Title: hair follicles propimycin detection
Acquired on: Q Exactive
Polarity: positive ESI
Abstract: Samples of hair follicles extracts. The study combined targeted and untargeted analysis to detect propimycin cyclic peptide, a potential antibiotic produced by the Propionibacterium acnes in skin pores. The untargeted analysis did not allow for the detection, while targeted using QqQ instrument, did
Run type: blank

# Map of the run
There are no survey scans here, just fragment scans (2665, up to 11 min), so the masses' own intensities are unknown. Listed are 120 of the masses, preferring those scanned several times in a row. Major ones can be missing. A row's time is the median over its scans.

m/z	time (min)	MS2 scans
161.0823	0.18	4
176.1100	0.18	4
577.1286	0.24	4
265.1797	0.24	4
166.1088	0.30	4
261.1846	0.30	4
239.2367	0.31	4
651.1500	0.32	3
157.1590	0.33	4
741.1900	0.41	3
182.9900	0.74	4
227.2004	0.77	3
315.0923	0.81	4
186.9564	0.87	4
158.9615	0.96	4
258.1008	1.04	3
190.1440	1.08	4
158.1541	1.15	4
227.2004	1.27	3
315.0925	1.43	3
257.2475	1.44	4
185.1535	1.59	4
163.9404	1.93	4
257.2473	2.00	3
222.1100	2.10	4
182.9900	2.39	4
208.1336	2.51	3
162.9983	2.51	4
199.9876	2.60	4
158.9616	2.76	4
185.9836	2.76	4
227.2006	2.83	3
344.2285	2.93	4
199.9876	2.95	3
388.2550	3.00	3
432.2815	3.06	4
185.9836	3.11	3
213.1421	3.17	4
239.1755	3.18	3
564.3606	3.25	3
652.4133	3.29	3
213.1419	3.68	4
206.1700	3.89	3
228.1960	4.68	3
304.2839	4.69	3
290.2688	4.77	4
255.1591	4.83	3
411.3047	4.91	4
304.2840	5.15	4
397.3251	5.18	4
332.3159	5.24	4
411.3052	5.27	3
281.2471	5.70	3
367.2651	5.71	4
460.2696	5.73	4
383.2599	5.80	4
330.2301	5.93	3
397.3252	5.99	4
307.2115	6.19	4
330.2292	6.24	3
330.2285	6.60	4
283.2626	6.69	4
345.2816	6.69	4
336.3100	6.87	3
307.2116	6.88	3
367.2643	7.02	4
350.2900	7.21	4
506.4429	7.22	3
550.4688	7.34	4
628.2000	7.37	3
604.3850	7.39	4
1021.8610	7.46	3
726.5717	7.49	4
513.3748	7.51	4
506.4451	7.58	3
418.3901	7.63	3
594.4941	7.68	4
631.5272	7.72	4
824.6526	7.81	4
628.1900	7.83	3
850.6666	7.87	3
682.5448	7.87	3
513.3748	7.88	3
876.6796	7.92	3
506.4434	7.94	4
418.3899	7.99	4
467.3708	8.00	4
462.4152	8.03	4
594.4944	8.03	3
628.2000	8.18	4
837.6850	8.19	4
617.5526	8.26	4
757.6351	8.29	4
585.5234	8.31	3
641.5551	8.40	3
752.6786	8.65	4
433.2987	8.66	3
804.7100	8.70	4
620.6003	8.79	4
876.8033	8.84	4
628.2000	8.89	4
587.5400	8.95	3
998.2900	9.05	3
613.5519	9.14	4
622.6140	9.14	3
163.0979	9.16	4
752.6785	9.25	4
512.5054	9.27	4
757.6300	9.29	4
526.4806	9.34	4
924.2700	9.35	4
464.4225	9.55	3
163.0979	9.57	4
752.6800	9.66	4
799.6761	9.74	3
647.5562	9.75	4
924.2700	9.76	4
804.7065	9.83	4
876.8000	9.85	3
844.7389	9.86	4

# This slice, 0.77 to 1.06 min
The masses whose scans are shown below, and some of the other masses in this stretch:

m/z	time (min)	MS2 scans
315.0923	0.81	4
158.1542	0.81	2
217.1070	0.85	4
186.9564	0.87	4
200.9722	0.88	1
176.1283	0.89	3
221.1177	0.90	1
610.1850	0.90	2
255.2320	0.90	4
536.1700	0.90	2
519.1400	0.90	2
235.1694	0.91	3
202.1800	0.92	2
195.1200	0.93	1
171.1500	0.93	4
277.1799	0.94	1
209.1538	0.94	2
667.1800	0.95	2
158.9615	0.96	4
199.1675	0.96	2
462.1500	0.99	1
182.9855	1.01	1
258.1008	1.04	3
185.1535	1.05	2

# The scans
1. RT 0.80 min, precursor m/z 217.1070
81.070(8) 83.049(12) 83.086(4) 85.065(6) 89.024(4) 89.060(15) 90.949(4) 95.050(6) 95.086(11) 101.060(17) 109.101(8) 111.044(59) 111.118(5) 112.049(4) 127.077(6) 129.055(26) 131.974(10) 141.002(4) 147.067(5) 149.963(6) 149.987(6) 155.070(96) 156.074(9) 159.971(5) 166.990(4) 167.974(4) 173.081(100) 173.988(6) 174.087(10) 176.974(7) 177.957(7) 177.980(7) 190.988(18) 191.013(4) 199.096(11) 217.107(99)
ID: The ion is C10H17O5+.
Peaks: m/z 81.070 C6H9+ | m/z 83.049 C5H7O+ | m/z 83.086 C6H11+ | m/z 85.065 C5H9O+ | m/z 89.060 C4H9O2+ | m/z 95.050 C6H7O+ | m/z 95.086 C7H11+ | m/z 101.060 C5H9O2+ | m/z 109.101 C8H13+ | m/z 111.044 C6H7O2+ | m/z 111.118 C8H15+ | m/z 127.077 C7H11O2+ | m/z 129.055 C6H9O3+ | m/z 155.070 C8H11O3+ | m/z 173.081 C8H13O4+ | m/z 199.096 C10H15O4+ | m/z 217.107 C10H17O5+ (precursor)

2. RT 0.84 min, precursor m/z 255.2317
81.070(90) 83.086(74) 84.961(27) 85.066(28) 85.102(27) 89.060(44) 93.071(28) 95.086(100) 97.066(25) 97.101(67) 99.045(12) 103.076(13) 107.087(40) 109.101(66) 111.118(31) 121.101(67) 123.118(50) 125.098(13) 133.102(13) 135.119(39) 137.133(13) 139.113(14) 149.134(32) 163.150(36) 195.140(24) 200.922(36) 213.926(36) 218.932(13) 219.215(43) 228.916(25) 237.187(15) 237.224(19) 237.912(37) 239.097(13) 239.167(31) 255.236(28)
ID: The ion is C16H31O2+.
Peaks: m/z 81.070 C6H9+ | m/z 83.086 C6H11+ | m/z 85.066 C5H9O+ | m/z 85.102 C6H13+ | m/z 93.071 C7H9+ | m/z 95.086 C7H11+ | m/z 97.066 C6H9O+ | m/z 97.101 C7H13+ | m/z 99.045 C5H7O2+ | m/z 103.076 C5H11O2+ | m/z 107.087 C8H11+ | m/z 109.101 C8H13+ | m/z 111.118 C8H15+ | m/z 121.101 C9H13+ | m/z 123.118 C9H15+ | m/z 125.098 C8H13O+ | m/z 133.102 C10H13+ | m/z 135.119 C10H15+ | m/z 137.133 C10H17+ | m/z 139.113 C9H15O+ | m/z 237.224 C16H29O+

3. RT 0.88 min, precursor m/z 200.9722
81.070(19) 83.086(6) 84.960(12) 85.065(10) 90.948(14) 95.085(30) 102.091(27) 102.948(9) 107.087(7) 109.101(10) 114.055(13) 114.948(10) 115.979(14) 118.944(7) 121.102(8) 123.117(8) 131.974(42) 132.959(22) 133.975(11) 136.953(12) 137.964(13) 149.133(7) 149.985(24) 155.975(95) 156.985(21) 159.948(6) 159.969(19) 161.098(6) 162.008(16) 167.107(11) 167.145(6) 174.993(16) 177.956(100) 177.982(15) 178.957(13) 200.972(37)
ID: Likely inorganic or metal-containing ion.

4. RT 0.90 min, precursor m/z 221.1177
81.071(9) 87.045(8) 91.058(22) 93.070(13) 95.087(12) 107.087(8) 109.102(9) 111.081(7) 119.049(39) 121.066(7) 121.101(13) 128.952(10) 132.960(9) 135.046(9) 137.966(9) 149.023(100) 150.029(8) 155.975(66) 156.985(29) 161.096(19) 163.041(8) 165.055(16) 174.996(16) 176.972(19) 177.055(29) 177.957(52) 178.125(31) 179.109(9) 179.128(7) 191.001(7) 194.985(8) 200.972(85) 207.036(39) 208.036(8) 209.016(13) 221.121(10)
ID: Ion C13H17O3+, likely [M+H]+ of C13H16O3; structure open. Much of the strong signal is not assigned to this ion.

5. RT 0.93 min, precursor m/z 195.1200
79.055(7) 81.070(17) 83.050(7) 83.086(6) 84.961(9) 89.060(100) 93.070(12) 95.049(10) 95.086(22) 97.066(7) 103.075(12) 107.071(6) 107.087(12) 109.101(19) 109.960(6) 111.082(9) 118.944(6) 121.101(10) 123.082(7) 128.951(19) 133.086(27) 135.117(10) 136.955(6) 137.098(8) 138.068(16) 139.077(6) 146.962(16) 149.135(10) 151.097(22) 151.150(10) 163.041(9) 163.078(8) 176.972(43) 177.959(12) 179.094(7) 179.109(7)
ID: Small ions: 135.117 C10H15+, 107.087 C8H11+, 83.086 C6H11+, 79.055 C6H7+.

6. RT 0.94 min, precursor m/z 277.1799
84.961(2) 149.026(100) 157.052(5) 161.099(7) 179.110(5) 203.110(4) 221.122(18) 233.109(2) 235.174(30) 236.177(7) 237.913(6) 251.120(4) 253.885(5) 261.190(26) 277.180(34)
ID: The ion is C17H25O3+. A better scan would help confirm this. Much of the strong signal is not assigned to this ion.

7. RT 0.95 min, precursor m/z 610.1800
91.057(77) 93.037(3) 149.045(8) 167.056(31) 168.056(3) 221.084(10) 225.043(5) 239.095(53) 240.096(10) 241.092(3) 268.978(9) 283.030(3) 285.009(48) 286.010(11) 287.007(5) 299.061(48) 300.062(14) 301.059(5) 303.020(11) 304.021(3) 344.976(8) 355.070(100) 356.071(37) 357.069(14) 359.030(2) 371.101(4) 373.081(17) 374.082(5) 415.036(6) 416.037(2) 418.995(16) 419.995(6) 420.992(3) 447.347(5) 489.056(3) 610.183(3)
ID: Likely siloxane background ion.

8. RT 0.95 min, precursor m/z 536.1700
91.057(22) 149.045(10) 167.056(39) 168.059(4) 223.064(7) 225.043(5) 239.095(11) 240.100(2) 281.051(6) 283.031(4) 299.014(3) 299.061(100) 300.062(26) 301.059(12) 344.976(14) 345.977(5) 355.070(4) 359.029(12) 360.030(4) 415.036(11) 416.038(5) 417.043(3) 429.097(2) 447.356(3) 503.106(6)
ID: Likely siloxane background ion.

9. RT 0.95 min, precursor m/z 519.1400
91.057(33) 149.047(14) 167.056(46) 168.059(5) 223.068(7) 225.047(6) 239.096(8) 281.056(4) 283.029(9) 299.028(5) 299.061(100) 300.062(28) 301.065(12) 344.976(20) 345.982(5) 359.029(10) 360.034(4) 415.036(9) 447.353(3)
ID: Likely siloxane background ion.

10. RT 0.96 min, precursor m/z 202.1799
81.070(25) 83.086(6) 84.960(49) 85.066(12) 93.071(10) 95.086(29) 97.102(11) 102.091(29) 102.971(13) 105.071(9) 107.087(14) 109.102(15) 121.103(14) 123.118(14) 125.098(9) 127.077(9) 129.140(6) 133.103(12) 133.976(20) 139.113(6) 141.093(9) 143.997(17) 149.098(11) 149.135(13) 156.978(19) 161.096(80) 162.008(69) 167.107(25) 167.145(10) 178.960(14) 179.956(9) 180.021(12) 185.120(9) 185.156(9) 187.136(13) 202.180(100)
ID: The ion is C11H24NO2+. Much of the strong signal is not assigned to this ion.

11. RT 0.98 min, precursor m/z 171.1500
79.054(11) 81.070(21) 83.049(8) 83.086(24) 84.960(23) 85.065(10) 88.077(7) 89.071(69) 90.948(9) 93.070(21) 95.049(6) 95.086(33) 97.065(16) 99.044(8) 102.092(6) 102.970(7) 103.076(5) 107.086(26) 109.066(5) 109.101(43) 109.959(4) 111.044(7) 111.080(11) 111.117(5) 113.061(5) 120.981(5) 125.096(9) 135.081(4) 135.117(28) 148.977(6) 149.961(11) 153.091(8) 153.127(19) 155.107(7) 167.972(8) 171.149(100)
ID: Ion C9H19N2O+, likely [M+H]+ of C9H18N2O; structure open.
Peaks: m/z 79.054 C6H7+ | m/z 81.070 C6H9+ | m/z 83.049 C5H7O+ | m/z 83.086 C6H11+ | m/z 85.065 C5H9O+ | m/z 88.077 C4H10NO+ | m/z 89.071 C3H9N2O+ | m/z 93.070 C7H9+ | m/z 95.086 C7H11+ | m/z 97.065 C6H9O+ | m/z 102.092 C5H12NO+ | m/z 107.086 C8H11+ | m/z 109.101 C8H13+ | m/z 111.080 C7H11O+ | m/z 111.117 C8H15+ | m/z 125.096 C8H13O+ | m/z 171.149 C9H19N2O+ (precursor)

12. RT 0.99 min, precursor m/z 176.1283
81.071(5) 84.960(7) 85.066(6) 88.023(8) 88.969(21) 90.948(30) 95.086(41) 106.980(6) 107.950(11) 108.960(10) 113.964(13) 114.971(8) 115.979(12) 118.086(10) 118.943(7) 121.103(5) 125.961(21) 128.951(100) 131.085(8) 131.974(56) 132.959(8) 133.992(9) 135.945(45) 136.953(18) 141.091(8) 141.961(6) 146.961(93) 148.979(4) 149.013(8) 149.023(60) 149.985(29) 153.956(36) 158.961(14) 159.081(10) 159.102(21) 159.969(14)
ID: Ion C8H18NO3+, likely [M+NH4]+ of C8H14O3; structure open. Much of the strong signal is not assigned to this ion.

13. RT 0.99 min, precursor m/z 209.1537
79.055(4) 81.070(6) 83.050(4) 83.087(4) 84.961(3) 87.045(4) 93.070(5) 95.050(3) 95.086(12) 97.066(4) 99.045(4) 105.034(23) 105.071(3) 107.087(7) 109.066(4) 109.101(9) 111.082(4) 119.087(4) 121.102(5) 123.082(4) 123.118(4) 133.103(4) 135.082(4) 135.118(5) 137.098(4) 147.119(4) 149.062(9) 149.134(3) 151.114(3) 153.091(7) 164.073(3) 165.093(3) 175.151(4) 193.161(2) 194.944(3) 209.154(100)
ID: Ion C13H21O2+, likely [M+H]+ of C13H20O2; structure open.
Peaks: m/z 79.055 C6H7+ | m/z 81.070 C6H9+ | m/z 83.050 C5H7O+ | m/z 83.087 C6H11+ | m/z 87.045 C4H7O2+ | m/z 93.070 C7H9+ | m/z 95.050 C6H7O+ | m/z 95.086 C7H11+ | m/z 97.066 C6H9O+ | m/z 99.045 C5H7O2+ | m/z 105.034 C7H5O+ | m/z 105.071 C8H9+ | m/z 107.087 C8H11+ | m/z 109.066 C7H9O+ | m/z 109.101 C8H13+ | m/z 111.082 C7H11O+ | m/z 119.087 C9H11+ | m/z 121.102 C9H13+ | m/z 123.082 C8H11O+ | m/z 123.118 C9H15+ | m/z 133.103 C10H13+ | m/z 135.082 C9H11O+ | m/z 135.118 C10H15+ | m/z 149.134 C11H17+ | m/z 153.091 C9H13O2+ | m/z 209.154 C13H21O2+ (precursor)
Ranked candidates for C13H20O2 [M+H]+: CC(=O)C=CC12OC1(C)CCCC2(C)C, p=0.09 | CC1=CC(=O)CC(C)(C)C1C=CC(C)O, p=0.06 | other, p=0.85

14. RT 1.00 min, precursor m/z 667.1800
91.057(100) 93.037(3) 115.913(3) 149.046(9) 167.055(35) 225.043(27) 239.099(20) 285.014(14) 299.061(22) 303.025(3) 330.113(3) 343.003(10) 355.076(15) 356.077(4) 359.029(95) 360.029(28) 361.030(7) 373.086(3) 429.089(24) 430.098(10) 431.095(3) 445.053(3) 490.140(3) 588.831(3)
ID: Likely siloxane background ion.

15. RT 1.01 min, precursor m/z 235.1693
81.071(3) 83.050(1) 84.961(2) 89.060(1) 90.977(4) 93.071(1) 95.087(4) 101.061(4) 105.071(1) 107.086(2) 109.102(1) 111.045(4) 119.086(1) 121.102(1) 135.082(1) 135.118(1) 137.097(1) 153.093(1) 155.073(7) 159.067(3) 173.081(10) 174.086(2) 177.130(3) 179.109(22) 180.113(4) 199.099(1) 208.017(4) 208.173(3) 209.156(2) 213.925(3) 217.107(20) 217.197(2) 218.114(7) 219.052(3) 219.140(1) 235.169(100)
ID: Tentative composition C13H24NaO2+. Another ion of the same compound would help confirm this.

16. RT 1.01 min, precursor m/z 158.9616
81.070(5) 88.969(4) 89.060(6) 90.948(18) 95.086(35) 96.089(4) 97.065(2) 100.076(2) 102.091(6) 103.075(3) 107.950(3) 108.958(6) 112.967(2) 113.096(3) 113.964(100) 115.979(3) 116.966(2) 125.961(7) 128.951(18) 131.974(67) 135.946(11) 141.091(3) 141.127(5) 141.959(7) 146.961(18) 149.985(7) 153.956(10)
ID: Likely salt cluster ion.

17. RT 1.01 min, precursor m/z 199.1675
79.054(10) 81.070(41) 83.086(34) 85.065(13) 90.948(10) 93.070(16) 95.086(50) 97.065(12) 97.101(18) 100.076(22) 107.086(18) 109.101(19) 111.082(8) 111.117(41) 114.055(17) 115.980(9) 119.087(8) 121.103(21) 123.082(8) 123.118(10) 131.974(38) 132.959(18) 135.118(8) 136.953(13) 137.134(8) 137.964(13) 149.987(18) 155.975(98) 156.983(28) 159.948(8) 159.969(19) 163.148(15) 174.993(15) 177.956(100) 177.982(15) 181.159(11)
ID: Tentative composition C12H23O2+. A better scan would help confirm this. Much of the strong signal is not assigned to this ion.

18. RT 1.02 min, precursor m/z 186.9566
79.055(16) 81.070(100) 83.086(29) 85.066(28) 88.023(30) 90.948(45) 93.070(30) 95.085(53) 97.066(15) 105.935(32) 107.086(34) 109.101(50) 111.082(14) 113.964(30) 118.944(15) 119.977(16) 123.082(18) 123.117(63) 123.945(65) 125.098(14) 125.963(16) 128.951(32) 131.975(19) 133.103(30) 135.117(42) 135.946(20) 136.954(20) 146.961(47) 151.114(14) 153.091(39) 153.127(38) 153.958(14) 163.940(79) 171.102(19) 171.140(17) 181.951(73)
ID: Likely inorganic or metal-containing ion. A better scan would help confirm this.

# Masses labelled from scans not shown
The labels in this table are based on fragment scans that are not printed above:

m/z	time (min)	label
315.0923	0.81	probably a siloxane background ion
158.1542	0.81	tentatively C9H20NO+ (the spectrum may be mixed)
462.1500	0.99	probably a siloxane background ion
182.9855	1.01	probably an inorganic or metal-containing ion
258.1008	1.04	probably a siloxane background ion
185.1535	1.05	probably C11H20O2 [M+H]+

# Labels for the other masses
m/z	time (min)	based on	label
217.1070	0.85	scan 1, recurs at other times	C10H17O5+ (perhaps background, or a peak's tail)
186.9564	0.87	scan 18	probably an inorganic or metal-containing ion
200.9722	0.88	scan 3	probably an inorganic or metal-containing ion
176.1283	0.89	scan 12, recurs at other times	probably C8H14O3 [M+NH4]+ (the spectrum may be mixed) (perhaps background, or a peak's tail)
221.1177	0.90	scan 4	probably C13H16O3 [M+H]+ (the spectrum may be mixed)
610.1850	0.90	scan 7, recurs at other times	probably a siloxane background ion (perhaps background, or a peak's tail)
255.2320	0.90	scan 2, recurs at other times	C16H31O2+ (perhaps background, or a peak's tail)
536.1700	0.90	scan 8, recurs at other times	probably a siloxane background ion (perhaps background, or a peak's tail)
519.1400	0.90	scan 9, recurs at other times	probably a siloxane background ion (perhaps background, or a peak's tail)
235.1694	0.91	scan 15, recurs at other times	tentatively C13H24NaO2+ (perhaps background, or a peak's tail)
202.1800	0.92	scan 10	probably C11H24NO2+ (the spectrum may be mixed)
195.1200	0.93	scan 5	unlabelled
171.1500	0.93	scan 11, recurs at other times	probably C9H18N2O [M+H]+ (perhaps background, or a peak's tail)
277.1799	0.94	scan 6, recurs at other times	probably C17H25O3+ (the spectrum may be mixed) (perhaps background, or a peak's tail)
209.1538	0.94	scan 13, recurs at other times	probably C13H20O2 [M+H]+ (perhaps background, or a peak's tail)
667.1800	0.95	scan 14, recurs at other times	probably a siloxane background ion (perhaps background, or a peak's tail)
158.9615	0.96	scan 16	probably a salt cluster ion
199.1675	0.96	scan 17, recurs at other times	tentatively C12H23O2+ (the spectrum may be mixed) (perhaps background, or a peak's tail)